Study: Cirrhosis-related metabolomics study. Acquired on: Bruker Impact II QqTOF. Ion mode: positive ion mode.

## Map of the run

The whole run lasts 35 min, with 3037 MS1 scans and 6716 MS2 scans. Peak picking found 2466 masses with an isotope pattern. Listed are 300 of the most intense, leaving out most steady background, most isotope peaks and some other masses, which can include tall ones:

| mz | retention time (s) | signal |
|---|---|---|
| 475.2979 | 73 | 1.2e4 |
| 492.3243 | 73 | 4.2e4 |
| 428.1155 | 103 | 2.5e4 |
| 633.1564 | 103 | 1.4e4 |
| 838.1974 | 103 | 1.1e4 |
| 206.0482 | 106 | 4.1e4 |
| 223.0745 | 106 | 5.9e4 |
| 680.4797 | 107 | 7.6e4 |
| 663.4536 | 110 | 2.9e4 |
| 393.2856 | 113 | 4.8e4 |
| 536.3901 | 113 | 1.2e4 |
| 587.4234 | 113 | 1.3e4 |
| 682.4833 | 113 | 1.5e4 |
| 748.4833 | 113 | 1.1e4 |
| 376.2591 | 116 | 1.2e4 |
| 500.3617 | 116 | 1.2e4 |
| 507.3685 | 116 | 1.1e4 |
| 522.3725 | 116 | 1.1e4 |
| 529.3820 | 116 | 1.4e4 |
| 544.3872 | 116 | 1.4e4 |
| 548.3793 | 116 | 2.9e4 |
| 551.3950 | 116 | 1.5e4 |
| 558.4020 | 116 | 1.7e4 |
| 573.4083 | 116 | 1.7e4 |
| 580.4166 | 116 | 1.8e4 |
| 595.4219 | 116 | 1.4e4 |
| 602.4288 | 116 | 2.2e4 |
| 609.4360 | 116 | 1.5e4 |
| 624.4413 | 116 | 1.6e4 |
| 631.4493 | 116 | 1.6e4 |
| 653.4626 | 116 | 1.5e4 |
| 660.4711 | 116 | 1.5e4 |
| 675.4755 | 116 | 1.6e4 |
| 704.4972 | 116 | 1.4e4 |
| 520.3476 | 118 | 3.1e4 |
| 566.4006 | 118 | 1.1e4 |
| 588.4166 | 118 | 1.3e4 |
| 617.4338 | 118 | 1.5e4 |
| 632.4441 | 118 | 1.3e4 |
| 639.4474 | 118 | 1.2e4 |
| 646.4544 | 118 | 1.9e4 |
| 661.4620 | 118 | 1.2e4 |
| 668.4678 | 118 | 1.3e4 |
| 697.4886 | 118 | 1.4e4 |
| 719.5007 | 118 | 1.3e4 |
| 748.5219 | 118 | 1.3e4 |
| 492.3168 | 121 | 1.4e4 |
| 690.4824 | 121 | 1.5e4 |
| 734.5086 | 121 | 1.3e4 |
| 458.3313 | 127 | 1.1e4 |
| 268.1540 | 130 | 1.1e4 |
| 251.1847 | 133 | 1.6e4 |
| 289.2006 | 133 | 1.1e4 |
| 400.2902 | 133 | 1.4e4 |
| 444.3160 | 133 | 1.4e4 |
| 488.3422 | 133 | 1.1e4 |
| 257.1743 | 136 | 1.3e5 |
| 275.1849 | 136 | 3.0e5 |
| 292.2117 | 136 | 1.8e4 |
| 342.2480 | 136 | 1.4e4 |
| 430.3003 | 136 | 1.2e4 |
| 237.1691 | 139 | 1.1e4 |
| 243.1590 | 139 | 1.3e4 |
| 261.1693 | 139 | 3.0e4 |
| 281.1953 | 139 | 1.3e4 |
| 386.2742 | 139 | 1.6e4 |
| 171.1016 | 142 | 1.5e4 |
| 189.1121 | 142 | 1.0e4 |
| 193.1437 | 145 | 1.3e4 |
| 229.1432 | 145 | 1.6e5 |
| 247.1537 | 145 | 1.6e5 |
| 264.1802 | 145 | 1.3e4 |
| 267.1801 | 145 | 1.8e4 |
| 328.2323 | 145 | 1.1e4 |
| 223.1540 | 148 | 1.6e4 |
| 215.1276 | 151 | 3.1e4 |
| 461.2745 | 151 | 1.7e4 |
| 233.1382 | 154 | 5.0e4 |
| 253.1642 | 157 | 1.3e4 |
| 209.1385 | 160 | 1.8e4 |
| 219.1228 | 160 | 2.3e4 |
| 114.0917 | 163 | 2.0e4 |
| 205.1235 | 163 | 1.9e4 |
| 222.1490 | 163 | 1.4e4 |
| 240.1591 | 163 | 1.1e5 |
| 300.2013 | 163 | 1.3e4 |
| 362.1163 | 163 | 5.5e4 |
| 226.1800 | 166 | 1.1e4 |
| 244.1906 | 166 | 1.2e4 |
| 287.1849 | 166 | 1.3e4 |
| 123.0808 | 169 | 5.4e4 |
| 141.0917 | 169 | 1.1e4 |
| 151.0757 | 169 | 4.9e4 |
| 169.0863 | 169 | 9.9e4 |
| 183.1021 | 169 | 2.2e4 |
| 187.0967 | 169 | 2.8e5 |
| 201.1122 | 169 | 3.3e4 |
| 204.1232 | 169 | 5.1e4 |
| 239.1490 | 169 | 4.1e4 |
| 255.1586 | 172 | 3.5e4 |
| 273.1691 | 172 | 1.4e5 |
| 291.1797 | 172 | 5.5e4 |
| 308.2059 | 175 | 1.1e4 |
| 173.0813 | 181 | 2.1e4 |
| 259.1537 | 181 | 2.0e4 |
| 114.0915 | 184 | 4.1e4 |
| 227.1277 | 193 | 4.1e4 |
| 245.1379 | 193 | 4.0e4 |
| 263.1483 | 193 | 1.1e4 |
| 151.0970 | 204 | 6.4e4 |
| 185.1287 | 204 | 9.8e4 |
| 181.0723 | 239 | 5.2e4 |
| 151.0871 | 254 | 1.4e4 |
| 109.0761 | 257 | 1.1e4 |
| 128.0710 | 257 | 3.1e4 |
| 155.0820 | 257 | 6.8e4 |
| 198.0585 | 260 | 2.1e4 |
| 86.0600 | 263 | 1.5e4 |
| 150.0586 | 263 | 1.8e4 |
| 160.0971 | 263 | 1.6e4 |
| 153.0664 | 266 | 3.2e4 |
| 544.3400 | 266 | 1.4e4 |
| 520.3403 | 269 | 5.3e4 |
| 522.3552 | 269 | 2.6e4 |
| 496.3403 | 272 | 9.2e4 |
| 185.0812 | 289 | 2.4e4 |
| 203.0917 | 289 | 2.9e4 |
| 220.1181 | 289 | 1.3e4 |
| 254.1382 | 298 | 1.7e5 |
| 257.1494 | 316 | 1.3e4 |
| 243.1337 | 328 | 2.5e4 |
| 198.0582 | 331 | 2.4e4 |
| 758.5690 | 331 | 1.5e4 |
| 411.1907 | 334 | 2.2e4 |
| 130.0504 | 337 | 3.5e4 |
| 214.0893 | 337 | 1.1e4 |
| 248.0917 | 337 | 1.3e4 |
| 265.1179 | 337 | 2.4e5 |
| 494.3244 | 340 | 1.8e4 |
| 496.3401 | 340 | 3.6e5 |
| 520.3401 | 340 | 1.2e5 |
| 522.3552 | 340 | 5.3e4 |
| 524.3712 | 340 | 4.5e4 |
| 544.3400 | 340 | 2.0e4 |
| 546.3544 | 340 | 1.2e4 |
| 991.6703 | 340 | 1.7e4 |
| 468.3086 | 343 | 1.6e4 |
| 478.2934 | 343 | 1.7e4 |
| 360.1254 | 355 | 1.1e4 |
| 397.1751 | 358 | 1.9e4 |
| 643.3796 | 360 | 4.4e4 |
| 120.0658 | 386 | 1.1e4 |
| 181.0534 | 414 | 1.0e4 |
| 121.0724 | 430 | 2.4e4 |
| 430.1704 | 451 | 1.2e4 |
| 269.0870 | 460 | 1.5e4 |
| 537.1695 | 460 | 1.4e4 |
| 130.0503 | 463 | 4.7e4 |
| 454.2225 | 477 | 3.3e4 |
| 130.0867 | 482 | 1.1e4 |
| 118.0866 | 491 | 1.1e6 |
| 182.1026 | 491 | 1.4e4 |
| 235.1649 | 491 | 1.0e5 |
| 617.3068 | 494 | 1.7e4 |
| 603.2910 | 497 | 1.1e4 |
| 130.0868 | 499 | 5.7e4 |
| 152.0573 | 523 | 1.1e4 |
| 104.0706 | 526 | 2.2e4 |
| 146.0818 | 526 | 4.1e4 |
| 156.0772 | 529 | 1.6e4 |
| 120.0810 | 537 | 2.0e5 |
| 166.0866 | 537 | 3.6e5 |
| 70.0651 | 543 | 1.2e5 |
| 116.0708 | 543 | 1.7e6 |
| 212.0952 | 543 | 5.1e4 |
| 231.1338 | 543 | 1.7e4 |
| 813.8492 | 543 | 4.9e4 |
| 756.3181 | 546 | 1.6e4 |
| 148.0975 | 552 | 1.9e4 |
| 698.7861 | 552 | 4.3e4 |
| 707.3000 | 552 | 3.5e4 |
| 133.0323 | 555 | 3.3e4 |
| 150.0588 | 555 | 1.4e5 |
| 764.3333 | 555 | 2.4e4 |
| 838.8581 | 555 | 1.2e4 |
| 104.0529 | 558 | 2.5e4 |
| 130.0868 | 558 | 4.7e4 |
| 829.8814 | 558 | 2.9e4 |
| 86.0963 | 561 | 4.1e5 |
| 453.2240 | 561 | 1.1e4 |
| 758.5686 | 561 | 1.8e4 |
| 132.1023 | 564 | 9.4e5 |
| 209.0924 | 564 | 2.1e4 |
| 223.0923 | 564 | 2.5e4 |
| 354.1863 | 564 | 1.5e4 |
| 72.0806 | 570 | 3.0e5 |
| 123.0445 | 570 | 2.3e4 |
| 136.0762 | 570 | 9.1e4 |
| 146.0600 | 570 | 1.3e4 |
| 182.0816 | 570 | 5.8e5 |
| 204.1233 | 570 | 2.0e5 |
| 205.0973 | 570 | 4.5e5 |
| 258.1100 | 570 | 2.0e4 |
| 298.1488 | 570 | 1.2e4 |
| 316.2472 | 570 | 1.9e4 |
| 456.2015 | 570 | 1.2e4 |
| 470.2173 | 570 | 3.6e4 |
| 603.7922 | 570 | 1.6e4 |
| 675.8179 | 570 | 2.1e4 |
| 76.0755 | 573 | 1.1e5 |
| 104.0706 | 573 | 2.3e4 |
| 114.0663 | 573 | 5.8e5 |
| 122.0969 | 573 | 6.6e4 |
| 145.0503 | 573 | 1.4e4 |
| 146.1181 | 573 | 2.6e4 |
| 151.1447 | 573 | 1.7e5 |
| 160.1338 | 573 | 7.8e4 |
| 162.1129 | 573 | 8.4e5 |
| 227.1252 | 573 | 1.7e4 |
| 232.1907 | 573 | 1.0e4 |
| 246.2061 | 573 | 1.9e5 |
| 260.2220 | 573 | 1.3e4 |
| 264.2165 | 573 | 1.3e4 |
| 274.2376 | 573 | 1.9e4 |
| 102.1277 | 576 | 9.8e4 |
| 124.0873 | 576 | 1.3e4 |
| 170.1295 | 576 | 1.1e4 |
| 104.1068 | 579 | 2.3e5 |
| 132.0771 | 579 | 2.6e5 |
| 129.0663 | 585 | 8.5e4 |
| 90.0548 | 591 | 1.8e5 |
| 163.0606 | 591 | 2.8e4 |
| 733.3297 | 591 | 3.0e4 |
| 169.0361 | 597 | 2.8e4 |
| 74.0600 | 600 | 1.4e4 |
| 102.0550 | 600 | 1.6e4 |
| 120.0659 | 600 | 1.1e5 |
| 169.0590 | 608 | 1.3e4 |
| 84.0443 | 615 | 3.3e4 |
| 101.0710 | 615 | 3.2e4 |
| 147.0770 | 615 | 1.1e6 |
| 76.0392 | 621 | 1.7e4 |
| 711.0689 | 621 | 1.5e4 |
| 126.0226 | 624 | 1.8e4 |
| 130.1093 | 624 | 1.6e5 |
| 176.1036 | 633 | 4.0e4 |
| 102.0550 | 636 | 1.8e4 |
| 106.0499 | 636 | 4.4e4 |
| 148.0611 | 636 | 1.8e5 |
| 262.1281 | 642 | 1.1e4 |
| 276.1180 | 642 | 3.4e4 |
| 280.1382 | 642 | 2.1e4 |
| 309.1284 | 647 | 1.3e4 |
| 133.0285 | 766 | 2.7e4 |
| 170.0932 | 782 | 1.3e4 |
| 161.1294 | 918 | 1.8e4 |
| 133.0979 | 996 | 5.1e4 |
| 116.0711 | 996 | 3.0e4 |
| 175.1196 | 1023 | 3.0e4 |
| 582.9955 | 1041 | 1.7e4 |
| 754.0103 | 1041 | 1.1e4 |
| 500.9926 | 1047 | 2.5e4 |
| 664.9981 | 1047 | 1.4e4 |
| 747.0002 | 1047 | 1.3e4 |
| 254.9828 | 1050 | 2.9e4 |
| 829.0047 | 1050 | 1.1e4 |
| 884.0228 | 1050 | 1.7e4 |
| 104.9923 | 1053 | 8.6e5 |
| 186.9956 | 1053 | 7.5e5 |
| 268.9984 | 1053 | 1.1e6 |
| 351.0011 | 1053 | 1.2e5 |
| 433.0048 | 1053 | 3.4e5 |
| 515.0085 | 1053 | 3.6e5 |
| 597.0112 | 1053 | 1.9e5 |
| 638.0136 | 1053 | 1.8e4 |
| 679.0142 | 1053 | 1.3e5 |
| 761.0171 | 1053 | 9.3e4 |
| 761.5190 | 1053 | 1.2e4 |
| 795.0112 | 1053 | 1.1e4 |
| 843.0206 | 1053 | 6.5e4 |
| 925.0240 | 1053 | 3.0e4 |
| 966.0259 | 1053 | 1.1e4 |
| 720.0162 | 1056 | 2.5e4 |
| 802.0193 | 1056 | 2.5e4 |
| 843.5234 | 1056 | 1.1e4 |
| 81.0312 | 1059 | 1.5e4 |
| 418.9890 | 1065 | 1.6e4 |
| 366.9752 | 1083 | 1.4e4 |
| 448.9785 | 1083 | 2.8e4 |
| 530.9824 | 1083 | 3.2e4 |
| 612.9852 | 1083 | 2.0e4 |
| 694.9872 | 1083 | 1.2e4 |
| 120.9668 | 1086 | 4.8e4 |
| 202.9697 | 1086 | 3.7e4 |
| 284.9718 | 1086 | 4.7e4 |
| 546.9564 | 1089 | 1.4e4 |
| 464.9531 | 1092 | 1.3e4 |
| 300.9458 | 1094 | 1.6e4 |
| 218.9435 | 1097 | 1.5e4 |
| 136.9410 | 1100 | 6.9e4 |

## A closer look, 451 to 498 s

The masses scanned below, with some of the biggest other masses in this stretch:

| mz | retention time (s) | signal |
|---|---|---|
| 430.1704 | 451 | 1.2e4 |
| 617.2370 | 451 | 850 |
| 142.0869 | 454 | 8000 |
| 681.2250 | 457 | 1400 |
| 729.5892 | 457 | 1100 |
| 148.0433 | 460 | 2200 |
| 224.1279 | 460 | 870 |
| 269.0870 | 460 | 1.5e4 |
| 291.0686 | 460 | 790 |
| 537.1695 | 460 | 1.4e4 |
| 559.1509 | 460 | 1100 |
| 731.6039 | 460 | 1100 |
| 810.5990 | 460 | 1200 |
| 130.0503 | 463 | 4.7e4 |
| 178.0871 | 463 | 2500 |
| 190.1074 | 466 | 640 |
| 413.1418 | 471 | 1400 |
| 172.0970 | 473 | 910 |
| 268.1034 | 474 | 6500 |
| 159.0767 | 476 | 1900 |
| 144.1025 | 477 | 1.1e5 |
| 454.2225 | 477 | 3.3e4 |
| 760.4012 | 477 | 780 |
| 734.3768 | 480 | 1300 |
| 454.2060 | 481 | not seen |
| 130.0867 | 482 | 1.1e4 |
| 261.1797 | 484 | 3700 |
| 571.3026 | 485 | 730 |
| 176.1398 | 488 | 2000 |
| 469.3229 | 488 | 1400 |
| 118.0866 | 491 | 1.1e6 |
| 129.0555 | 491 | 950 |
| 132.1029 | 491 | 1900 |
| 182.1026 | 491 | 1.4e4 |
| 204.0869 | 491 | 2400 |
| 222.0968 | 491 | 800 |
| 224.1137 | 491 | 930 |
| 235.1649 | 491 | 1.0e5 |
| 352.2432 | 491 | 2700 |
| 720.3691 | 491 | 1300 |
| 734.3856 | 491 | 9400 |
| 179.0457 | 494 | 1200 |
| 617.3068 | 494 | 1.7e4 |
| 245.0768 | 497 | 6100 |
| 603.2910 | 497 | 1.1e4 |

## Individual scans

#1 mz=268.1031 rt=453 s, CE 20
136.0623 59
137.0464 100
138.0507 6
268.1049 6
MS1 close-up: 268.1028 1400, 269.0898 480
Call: [M+H]+ of C10H13N5O4, probably Adenosine, Nc1ncnc2c1ncn2C1OC(CO)C(O)C1O. (p = 0.81). Class: Purine nucleosides.
Chance of each structure for C10H13N5O4 [M+H]+:
  0.81 Adenosine, Nc1ncnc2c1ncn2C1OC(CO)C(O)C1O
  0.19 none of these
Peaks:
  136.0623: C5H6N5+ protonated adenine
  137.0464: C5H5N4O+ loss of C5H9NO3
  268.1049: precursor

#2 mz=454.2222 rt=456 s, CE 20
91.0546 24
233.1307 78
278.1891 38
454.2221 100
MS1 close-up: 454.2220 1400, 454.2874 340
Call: [M+H]+ of C26H31NO6, probably C[N+](C)(CCC=C1c2ccccc2CCc2ccccc21)C1OC(C(=O)[O-])C(O)C(O)C1O. (p = 0.73).
Chance of each structure for C26H31NO6 [M+H]+:
  0.73 C[N+](C)(CCC=C1c2ccccc2CCc2ccccc21)C1OC(C(=O)[O-])C(O)C(O)C1O
  0.27 none of these
Peaks:
  91.0546: C7H7+ benzyl/tropylium
  233.1307: C18H17+ (piece *CCC=C1c2ccccc2CCc2ccccc21)
  278.1891: C20H24N+ loss of C6H8O6
  454.2221: precursor

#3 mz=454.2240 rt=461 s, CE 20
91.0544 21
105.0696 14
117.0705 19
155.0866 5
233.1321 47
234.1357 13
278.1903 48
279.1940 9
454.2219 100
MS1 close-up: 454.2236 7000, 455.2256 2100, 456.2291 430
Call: [M+H]+ of C26H31NO6, probably C[N+](C)(CCC=C1c2ccccc2CCc2ccccc21)C1OC(C(=O)[O-])C(O)C(O)C1O. (p = 0.75).
Chance of each structure for C26H31NO6 [M+H]+:
  0.75 C[N+](C)(CCC=C1c2ccccc2CCc2ccccc21)C1OC(C(=O)[O-])C(O)C(O)C1O
  0.25 none of these
Peaks:
  91.0544: C7H7+ benzyl/tropylium
  105.0696: C8H9+
  117.0705: C9H9+
  155.0866: C12H11+
  233.1321: C18H17+ (piece *CCC=C1c2ccccc2CCc2ccccc21)
  278.1903: C20H24N+ loss of C6H8O6
  454.2219: precursor

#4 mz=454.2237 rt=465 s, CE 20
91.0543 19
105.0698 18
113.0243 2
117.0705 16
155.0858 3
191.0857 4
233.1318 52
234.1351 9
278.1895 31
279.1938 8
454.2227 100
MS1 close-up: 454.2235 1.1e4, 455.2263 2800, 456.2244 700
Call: [M+H]+ of C26H31NO6, probably C[N+](C)(CCC=C1c2ccccc2CCc2ccccc21)C1OC(C(=O)[O-])C(O)C(O)C1O. (p = 0.76).
Chance of each structure for C26H31NO6 [M+H]+:
  0.76 C[N+](C)(CCC=C1c2ccccc2CCc2ccccc21)C1OC(C(=O)[O-])C(O)C(O)C1O
  0.24 none of these
Peaks:
  91.0543: C7H7+ benzyl/tropylium
  105.0698: C8H9+
  113.0243: C5H5O3+
  117.0705: C9H9+
  155.0858: C12H11+
  191.0857: C15H11+
  233.1318: C18H17+ (piece *CCC=C1c2ccccc2CCc2ccccc21)
  278.1895: C20H24N+ loss of C6H8O6
  454.2227: precursor

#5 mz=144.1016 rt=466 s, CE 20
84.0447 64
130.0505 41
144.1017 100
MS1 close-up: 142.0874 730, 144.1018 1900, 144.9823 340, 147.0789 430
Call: Composition C7H14NO2+; not identified further. (p = 0.97).
Peaks:
  84.0447: C4H6NO+ loss of C3H8O
  144.1017: precursor

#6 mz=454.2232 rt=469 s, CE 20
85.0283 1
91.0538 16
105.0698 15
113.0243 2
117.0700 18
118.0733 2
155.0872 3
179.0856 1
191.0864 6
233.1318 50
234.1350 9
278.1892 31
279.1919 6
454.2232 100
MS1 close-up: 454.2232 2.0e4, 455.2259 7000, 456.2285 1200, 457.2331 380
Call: [M+H]+ of C26H31NO6, probably C[N+](C)(CCC=C1c2ccccc2CCc2ccccc21)C1OC(C(=O)[O-])C(O)C(O)C1O. (p = 0.76).
Chance of each structure for C26H31NO6 [M+H]+:
  0.76 C[N+](C)(CCC=C1c2ccccc2CCc2ccccc21)C1OC(C(=O)[O-])C(O)C(O)C1O
  0.24 none of these
Peaks:
  91.0538: C7H7+ benzyl/tropylium
  105.0698: C8H9+
  113.0243: C5H5O3+
  117.0700: C9H9+
  155.0872: C12H11+
  191.0864: C15H11+
  233.1318: C18H17+ (piece *CCC=C1c2ccccc2CCc2ccccc21)
  278.1892: C20H24N+ loss of C6H8O6
  454.2232: precursor

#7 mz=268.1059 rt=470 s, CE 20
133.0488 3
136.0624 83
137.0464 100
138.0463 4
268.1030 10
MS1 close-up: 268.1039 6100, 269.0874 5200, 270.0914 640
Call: [M+H]+ of C10H13N5O4, probably Adenosine, Nc1ncnc2c1ncn2C1OC(CO)C(O)C1O. (p = 0.81). Class: Purine nucleosides.
Chance of each structure for C10H13N5O4 [M+H]+:
  0.81 Adenosine, Nc1ncnc2c1ncn2C1OC(CO)C(O)C1O
  0.19 none of these
Peaks:
  136.0624: C5H6N5+ protonated adenine
  137.0464: C5H5N4O+ loss of C5H9NO3
  268.1030: precursor

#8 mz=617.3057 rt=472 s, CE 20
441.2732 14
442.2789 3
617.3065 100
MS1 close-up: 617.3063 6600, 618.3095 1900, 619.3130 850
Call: [M+H]+ of C32H44N2O10; best candidate, uncertain: COc1ccc(CCN(CCCC(C#N)(c2ccc(OC)c(OC)c2)C(C)C)C2OC(C(=O)O)C(O)C(O)C2O)cc1OC. (p = 0.65).
Chance of each structure for C32H44N2O10 [M+H]+:
  0.65 COc1ccc(CCN(CCCC(C#N)(c2ccc(OC)c(OC)c2)C(C)C)C2OC(C(=O)O)C(O)C(O)C2O)cc1OC
  0.35 none of these

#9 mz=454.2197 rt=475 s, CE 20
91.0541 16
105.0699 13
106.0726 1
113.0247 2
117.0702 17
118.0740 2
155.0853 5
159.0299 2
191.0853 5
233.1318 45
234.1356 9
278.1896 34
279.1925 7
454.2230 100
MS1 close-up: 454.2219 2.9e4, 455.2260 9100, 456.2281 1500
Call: [M+H]+ of C26H31NO6, probably C[N+](C)(CCC=C1c2ccccc2CCc2ccccc21)C1OC(C(=O)[O-])C(O)C(O)C1O. (p = 0.76).
Chance of each structure for C26H31NO6 [M+H]+:
  0.76 C[N+](C)(CCC=C1c2ccccc2CCc2ccccc21)C1OC(C(=O)[O-])C(O)C(O)C1O
  0.24 none of these
Peaks:
  91.0541: C7H7+ benzyl/tropylium
  105.0699: C8H9+
  117.0702: C9H9+
  155.0853: C12H11+
  191.0853: C15H11+
  233.1318: C18H17+ (piece *CCC=C1c2ccccc2CCc2ccccc21)
  278.1896: C20H24N+ loss of C6H8O6
  454.2230: precursor

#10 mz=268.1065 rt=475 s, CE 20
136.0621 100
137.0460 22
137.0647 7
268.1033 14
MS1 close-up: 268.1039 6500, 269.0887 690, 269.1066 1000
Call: [M+H]+ of C10H13N5O4: Adenosine, Nc1ncnc2c1ncn2C1OC(CO)C(O)C1O. (p = 0.92). Class: Purine nucleosides.
Chance of each structure for C10H13N5O4 [M+H]+:
  0.92 Adenosine, Nc1ncnc2c1ncn2C1OC(CO)C(O)C1O
  0.08 none of these
Peaks:
  136.0621: C5H6N5+ protonated adenine
  137.0460: C5H5N4O+ loss of C5H9NO3
  268.1033: precursor

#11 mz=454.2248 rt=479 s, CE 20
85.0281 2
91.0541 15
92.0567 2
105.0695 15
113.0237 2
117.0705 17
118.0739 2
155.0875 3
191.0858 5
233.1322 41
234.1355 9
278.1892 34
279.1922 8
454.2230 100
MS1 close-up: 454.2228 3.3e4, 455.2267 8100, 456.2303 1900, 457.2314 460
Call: [M+H]+ of C26H31NO6, probably C[N+](C)(CCC=C1c2ccccc2CCc2ccccc21)C1OC(C(=O)[O-])C(O)C(O)C1O. (p = 0.76).
Chance of each structure for C26H31NO6 [M+H]+:
  0.76 C[N+](C)(CCC=C1c2ccccc2CCc2ccccc21)C1OC(C(=O)[O-])C(O)C(O)C1O
  0.24 none of these
Peaks:
  85.0281: C4H5O2+
  91.0541: C7H7+ benzyl/tropylium
  105.0695: C8H9+
  113.0237: C5H5O3+
  117.0705: C9H9+
  155.0875: C12H11+
  191.0858: C15H11+
  233.1322: C18H17+ (piece *CCC=C1c2ccccc2CCc2ccccc21)
  278.1892: C20H24N+ loss of C6H8O6
  454.2230: precursor

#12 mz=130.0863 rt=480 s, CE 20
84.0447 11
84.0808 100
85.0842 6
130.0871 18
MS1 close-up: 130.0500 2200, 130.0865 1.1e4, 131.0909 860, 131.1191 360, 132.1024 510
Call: [M+H]+ of C6H11NO2; best candidate, uncertain: Pipecolic acid, O=C(O)C1CCCCN1. (p = 0.69). Class: Carboxylic acids and derivatives.
Chance of each structure for C6H11NO2 [M+H]+:
  0.69 Pipecolic acid, O=C(O)C1CCCCN1
  0.31 none of these
Peaks:
  84.0447: C4H6NO+ loss of C2H6O
  84.0808: C5H10N+ loss of CH2O2
  130.0871: precursor

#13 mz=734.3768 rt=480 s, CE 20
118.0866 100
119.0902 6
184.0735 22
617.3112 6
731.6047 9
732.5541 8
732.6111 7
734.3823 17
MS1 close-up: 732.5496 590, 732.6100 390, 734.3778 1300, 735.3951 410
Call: By mass alone: 118.0866 C5H12NO2+. Formula candidates: C33H61NNaO13S+, score 0.15.

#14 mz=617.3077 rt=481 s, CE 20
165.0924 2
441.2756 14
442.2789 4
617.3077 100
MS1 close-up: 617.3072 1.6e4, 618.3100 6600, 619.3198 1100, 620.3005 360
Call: [M+H]+ of C32H44N2O10; best candidate, uncertain: COc1ccc(CCN(CCCC(C#N)(c2ccc(OC)c(OC)c2)C(C)C)C2OC(C(=O)O)C(O)C(O)C2O)cc1OC. (p = 0.65).
Chance of each structure for C32H44N2O10 [M+H]+:
  0.65 COc1ccc(CCN(CCCC(C#N)(c2ccc(OC)c(OC)c2)C(C)C)C2OC(C(=O)O)C(O)C(O)C2O)cc1OC
  0.35 none of these
Peaks:
  165.0924: C10H13O2+
  441.2756: C26H37N2O4+ loss of C6H8O6
  617.3077: precursor

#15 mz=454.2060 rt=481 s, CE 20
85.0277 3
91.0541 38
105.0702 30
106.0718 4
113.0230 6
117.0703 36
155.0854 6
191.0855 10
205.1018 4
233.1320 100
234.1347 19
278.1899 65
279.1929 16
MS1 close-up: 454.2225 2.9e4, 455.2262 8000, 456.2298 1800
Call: Formula candidates: C22H32NO9+, score 0.30.

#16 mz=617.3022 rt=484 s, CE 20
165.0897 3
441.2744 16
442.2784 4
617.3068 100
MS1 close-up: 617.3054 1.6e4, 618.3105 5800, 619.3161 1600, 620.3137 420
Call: [M+H]+ of C32H44N2O10; best candidate, uncertain: COc1ccc(CCN(CCCC(C#N)(c2ccc(OC)c(OC)c2)C(C)C)C2OC(C(=O)O)C(O)C(O)C2O)cc1OC. (p = 0.65).
Chance of each structure for C32H44N2O10 [M+H]+:
  0.65 COc1ccc(CCN(CCCC(C#N)(c2ccc(OC)c(OC)c2)C(C)C)C2OC(C(=O)O)C(O)C(O)C2O)cc1OC
  0.35 none of these
Peaks:
  165.0897: C10H13O2+
  441.2744: C26H37N2O4+ loss of C6H8O6
  617.3068: precursor

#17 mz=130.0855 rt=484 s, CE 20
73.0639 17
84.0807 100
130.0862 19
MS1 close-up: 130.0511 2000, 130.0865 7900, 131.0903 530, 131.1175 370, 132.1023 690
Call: Best ion formula, uncertain: C6H12NO2+. (p = 0.68).
Peaks:
  73.0639: C4H9O+ loss of C2H3NO
  84.0807: C5H10N+ loss of CH2O2
  130.0862: precursor

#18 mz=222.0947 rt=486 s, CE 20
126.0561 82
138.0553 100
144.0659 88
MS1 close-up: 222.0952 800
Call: N-acetylglucosamine, CC(=O)NC1C(O)OC(CO)C(O)C1O or a close isomer (C8H15NO6, [M+H]+). (p = 0.90). Class: Organooxygen compounds.
Chance of each structure for C8H15NO6 [M+H]+:
  0.23 N-acetylglucosamine, CC(=O)NC1C(O)OC(CO)C(O)C1O
  0.12 N-Acetyl-D-Mannosamine, CC(=O)NC(C=O)C(O)C(O)C(O)CO
  0.05 CC(=O)NC1(O)CC(O)OC(CO)C1O
  0.60 none of these
Peaks:
  126.0561: C6H8NO2+
  138.0553: C7H8NO2+
  144.0659: C6H10NO3+ loss of C2H6O3

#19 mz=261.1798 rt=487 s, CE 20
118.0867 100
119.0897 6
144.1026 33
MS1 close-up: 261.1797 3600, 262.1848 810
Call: Composition C12H25N2O4+; not identified further. (p = 0.95).
Peaks:
  118.0867: C5H12NO2+ loss of C7H13NO2
  144.1026: C7H14NO2+ loss of C5H11NO2

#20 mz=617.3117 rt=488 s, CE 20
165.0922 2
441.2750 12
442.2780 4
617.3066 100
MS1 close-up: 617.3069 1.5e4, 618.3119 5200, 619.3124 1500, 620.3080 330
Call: [M+H]+ of C32H44N2O10; best candidate, uncertain: COc1ccc(CCN(CCCC(C#N)(c2ccc(OC)c(OC)c2)C(C)C)C2OC(C(=O)O)C(O)C(O)C2O)cc1OC. (p = 0.65).
Chance of each structure for C32H44N2O10 [M+H]+:
  0.65 COc1ccc(CCN(CCCC(C#N)(c2ccc(OC)c(OC)c2)C(C)C)C2OC(C(=O)O)C(O)C(O)C2O)cc1OC
  0.35 none of these
Peaks:
  165.0922: C10H13O2+
  441.2750: C26H37N2O4+ loss of C6H8O6
  617.3066: precursor

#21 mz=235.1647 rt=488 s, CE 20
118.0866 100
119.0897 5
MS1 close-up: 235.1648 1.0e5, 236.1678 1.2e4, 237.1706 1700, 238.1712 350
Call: Composition C10H23N2O4+; not identified further. (p = 0.97). Class: Carboxylic acids and derivatives.
Peaks:
  118.0866: C5H12NO2+ loss of C5H11NO2

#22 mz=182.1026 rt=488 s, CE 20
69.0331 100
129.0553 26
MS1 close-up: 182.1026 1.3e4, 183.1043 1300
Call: Composition C6H16NO5+; not identified further. (p = 0.93).
Chance of each structure for C6H12O5 [M+NH4]+:
  0.10 1,5-anhydro-glucitol, OCC1OCC(O)C(O)C1O
  0.06 Arabino-2-deoxyhexose, OCC1OC(O)CC(O)C1O
  0.84 none of these
Peaks:
  69.0331: C4H5O+
  129.0553: C6H9O3+ loss of 2 H2O + NH3

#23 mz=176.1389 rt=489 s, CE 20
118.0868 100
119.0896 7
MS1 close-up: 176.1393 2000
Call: Composition C7H18N3O2+; not identified further. (p = 0.96).
Chance of each structure for C7H17N3O2 [M+H]+:
  0.12 3-[bis(2-hydroxyethyl)amino]propanimidamide, N=C(N)CCN(CCO)CCO
  0.88 none of these
Peaks:
  118.0868: C5H12NO2+ loss of C2H6N2

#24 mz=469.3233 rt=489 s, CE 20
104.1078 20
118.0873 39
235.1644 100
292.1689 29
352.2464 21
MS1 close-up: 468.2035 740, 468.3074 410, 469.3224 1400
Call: The ion at 235.1644 would be the monomer if this is a proton-bound dimer. By mass alone: 118.0873 C5H12NO2+, 104.1078 C5H14NO+. Often a marker: 104.1078 (choline); isomers are possible.

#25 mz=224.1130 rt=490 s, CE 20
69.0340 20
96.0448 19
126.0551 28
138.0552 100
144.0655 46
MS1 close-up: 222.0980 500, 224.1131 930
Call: Best ion formula, uncertain: C8H18NO6+. (p = 0.63). Class: Organooxygen compounds.
Chance of each structure for C8H17NO6 [M+H]+:
  0.09 N-(1,3,4,5,6-pentahydroxyhexan-2-yl)acetamide, CC(=O)NC(CO)C(O)C(O)C(O)CO
  0.06 5-amino-6-(2-hydroxyethoxy)-2-(hydroxymethyl)oxane-3,4-diol, NC1C(OCCO)OC(CO)C(O)C1O
  0.85 none of these
Peaks:
  69.0340: C4H5O+
  96.0448: C5H6NO+
  126.0551: C6H8NO2+
  138.0552: C7H8NO2+
  144.0655: C6H10NO3+

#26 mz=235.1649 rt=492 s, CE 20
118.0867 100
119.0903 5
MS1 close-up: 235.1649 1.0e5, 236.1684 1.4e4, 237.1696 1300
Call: Composition C10H23N2O4+; not identified further. (p = 0.97). Class: Carboxylic acids and derivatives.
Peaks:
  118.0867: C5H12NO2+ loss of C5H11NO2

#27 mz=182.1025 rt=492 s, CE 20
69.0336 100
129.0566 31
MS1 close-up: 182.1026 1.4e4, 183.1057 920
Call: Composition C6H16NO5+; not identified further. (p = 0.93).
Chance of each structure for C6H12O5 [M+NH4]+:
  0.10 1,5-anhydro-glucitol, OCC1OCC(O)C(O)C1O
  0.06 Arabino-2-deoxyhexose, OCC1OC(O)CC(O)C1O
  0.84 none of these
Peaks:
  69.0336: C4H5O+
  129.0566: C6H9O3+ loss of 2 H2O + NH3

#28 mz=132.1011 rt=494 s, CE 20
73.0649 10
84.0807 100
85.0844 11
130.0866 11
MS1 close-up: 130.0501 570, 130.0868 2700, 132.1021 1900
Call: Composition C6H14NO2+; not identified further. (p = 0.94).
Chance of each structure for C6H13NO2 [M+H]+:
  0.13 Leucine, CC(C)CC(N)C(=O)O
  0.04 N-Methylvaline, CNC(C(=O)O)C(C)C
  0.83 none of these
Peaks:
  73.0649: C4H9O+ loss of C2H5NO
  84.0807: C5H10N+ loss of CH4O2

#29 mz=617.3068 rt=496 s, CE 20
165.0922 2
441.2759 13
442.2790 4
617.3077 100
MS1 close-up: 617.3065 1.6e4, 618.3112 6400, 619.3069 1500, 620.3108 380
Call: [M+H]+ of C32H44N2O10; best candidate, uncertain: COc1ccc(CCN(CCCC(C#N)(c2ccc(OC)c(OC)c2)C(C)C)C2OC(C(=O)O)C(O)C(O)C2O)cc1OC. (p = 0.65).
Chance of each structure for C32H44N2O10 [M+H]+:
  0.65 COc1ccc(CCN(CCCC(C#N)(c2ccc(OC)c(OC)c2)C(C)C)C2OC(C(=O)O)C(O)C(O)C2O)cc1OC
  0.35 none of these
Peaks:
  165.0922: C10H13O2+
  441.2759: C26H37N2O4+ loss of C6H8O6
  617.3077: precursor

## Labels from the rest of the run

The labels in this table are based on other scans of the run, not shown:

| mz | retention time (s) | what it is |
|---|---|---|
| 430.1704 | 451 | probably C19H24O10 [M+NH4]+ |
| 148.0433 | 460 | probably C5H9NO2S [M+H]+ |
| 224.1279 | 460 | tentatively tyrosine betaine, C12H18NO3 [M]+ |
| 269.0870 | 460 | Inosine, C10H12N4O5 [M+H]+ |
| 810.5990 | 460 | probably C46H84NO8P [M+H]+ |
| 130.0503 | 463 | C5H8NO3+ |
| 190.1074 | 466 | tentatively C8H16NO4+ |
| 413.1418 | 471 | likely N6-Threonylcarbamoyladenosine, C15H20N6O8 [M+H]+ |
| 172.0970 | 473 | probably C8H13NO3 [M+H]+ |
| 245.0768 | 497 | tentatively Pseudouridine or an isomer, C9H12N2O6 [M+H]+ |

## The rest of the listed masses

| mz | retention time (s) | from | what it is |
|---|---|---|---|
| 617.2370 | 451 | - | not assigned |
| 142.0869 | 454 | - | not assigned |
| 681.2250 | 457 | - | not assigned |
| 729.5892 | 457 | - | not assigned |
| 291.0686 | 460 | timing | probably [M+Na]+ of the molecule that gives 269.0870 (Inosine) |
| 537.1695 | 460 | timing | probably [2M+H]+ of the molecule that gives 269.0870 (Inosine) |
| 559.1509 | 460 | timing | probably [2M+Na]+ of the molecule that gives 269.0870 (Inosine) |
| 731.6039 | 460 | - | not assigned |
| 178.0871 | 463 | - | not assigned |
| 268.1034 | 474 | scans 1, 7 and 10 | likely Adenosine, C10H13N5O4 [M+H]+ |
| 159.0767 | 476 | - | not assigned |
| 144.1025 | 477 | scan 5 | C7H14NO2+ |
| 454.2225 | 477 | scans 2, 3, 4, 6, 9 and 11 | likely C[N+](C)(CCC=C1c2ccccc2CCc2ccccc21)C1OC(C(=O)[O-])C(O)C(O)C1O, C26H31NO6 [M+H]+ |
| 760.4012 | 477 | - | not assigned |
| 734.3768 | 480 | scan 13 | not assigned |
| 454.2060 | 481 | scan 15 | not assigned |
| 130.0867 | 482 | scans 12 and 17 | tentatively Pipecolic acid, C6H11NO2 [M+H]+ |
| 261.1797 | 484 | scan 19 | C12H25N2O4+ |
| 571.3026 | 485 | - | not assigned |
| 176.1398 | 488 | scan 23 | C7H18N3O2+ |
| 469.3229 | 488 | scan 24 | not assigned |
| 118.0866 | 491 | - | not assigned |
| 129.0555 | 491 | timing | probably an in-source fragment of the molecule that gives 182.1026 (C6H16NO5+) |
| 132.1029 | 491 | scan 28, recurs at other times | C6H14NO2+ (perhaps background, or a peak's tail) |
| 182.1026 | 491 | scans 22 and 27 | C6H16NO5+ |
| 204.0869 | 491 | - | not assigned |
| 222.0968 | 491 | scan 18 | N-acetylglucosamine or an isomer, C8H15NO6 [M+H]+ |
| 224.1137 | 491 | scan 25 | tentatively C8H18NO6+ |
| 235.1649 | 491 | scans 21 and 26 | C10H23N2O4+ |
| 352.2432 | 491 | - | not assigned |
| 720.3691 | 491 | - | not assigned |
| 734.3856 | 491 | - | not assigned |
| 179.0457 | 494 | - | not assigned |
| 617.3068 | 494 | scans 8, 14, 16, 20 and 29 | tentatively COc1ccc(CCN(CCCC(C#N)(c2ccc(OC)c(OC)c2)C(C)C)C2OC(C(=O)O)C(O)C(O)C2O)cc1OC, C32H44N2O10 [M+H]+ |
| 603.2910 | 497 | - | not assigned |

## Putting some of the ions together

- At 460 s, 4 masses probably come from one molecule, Inosine (C10H12N4O5): 269.0870 [M+H]+, 291.0686 [M+Na]+, 537.1695 [2M+H]+ and 559.1509 [2M+Na]+.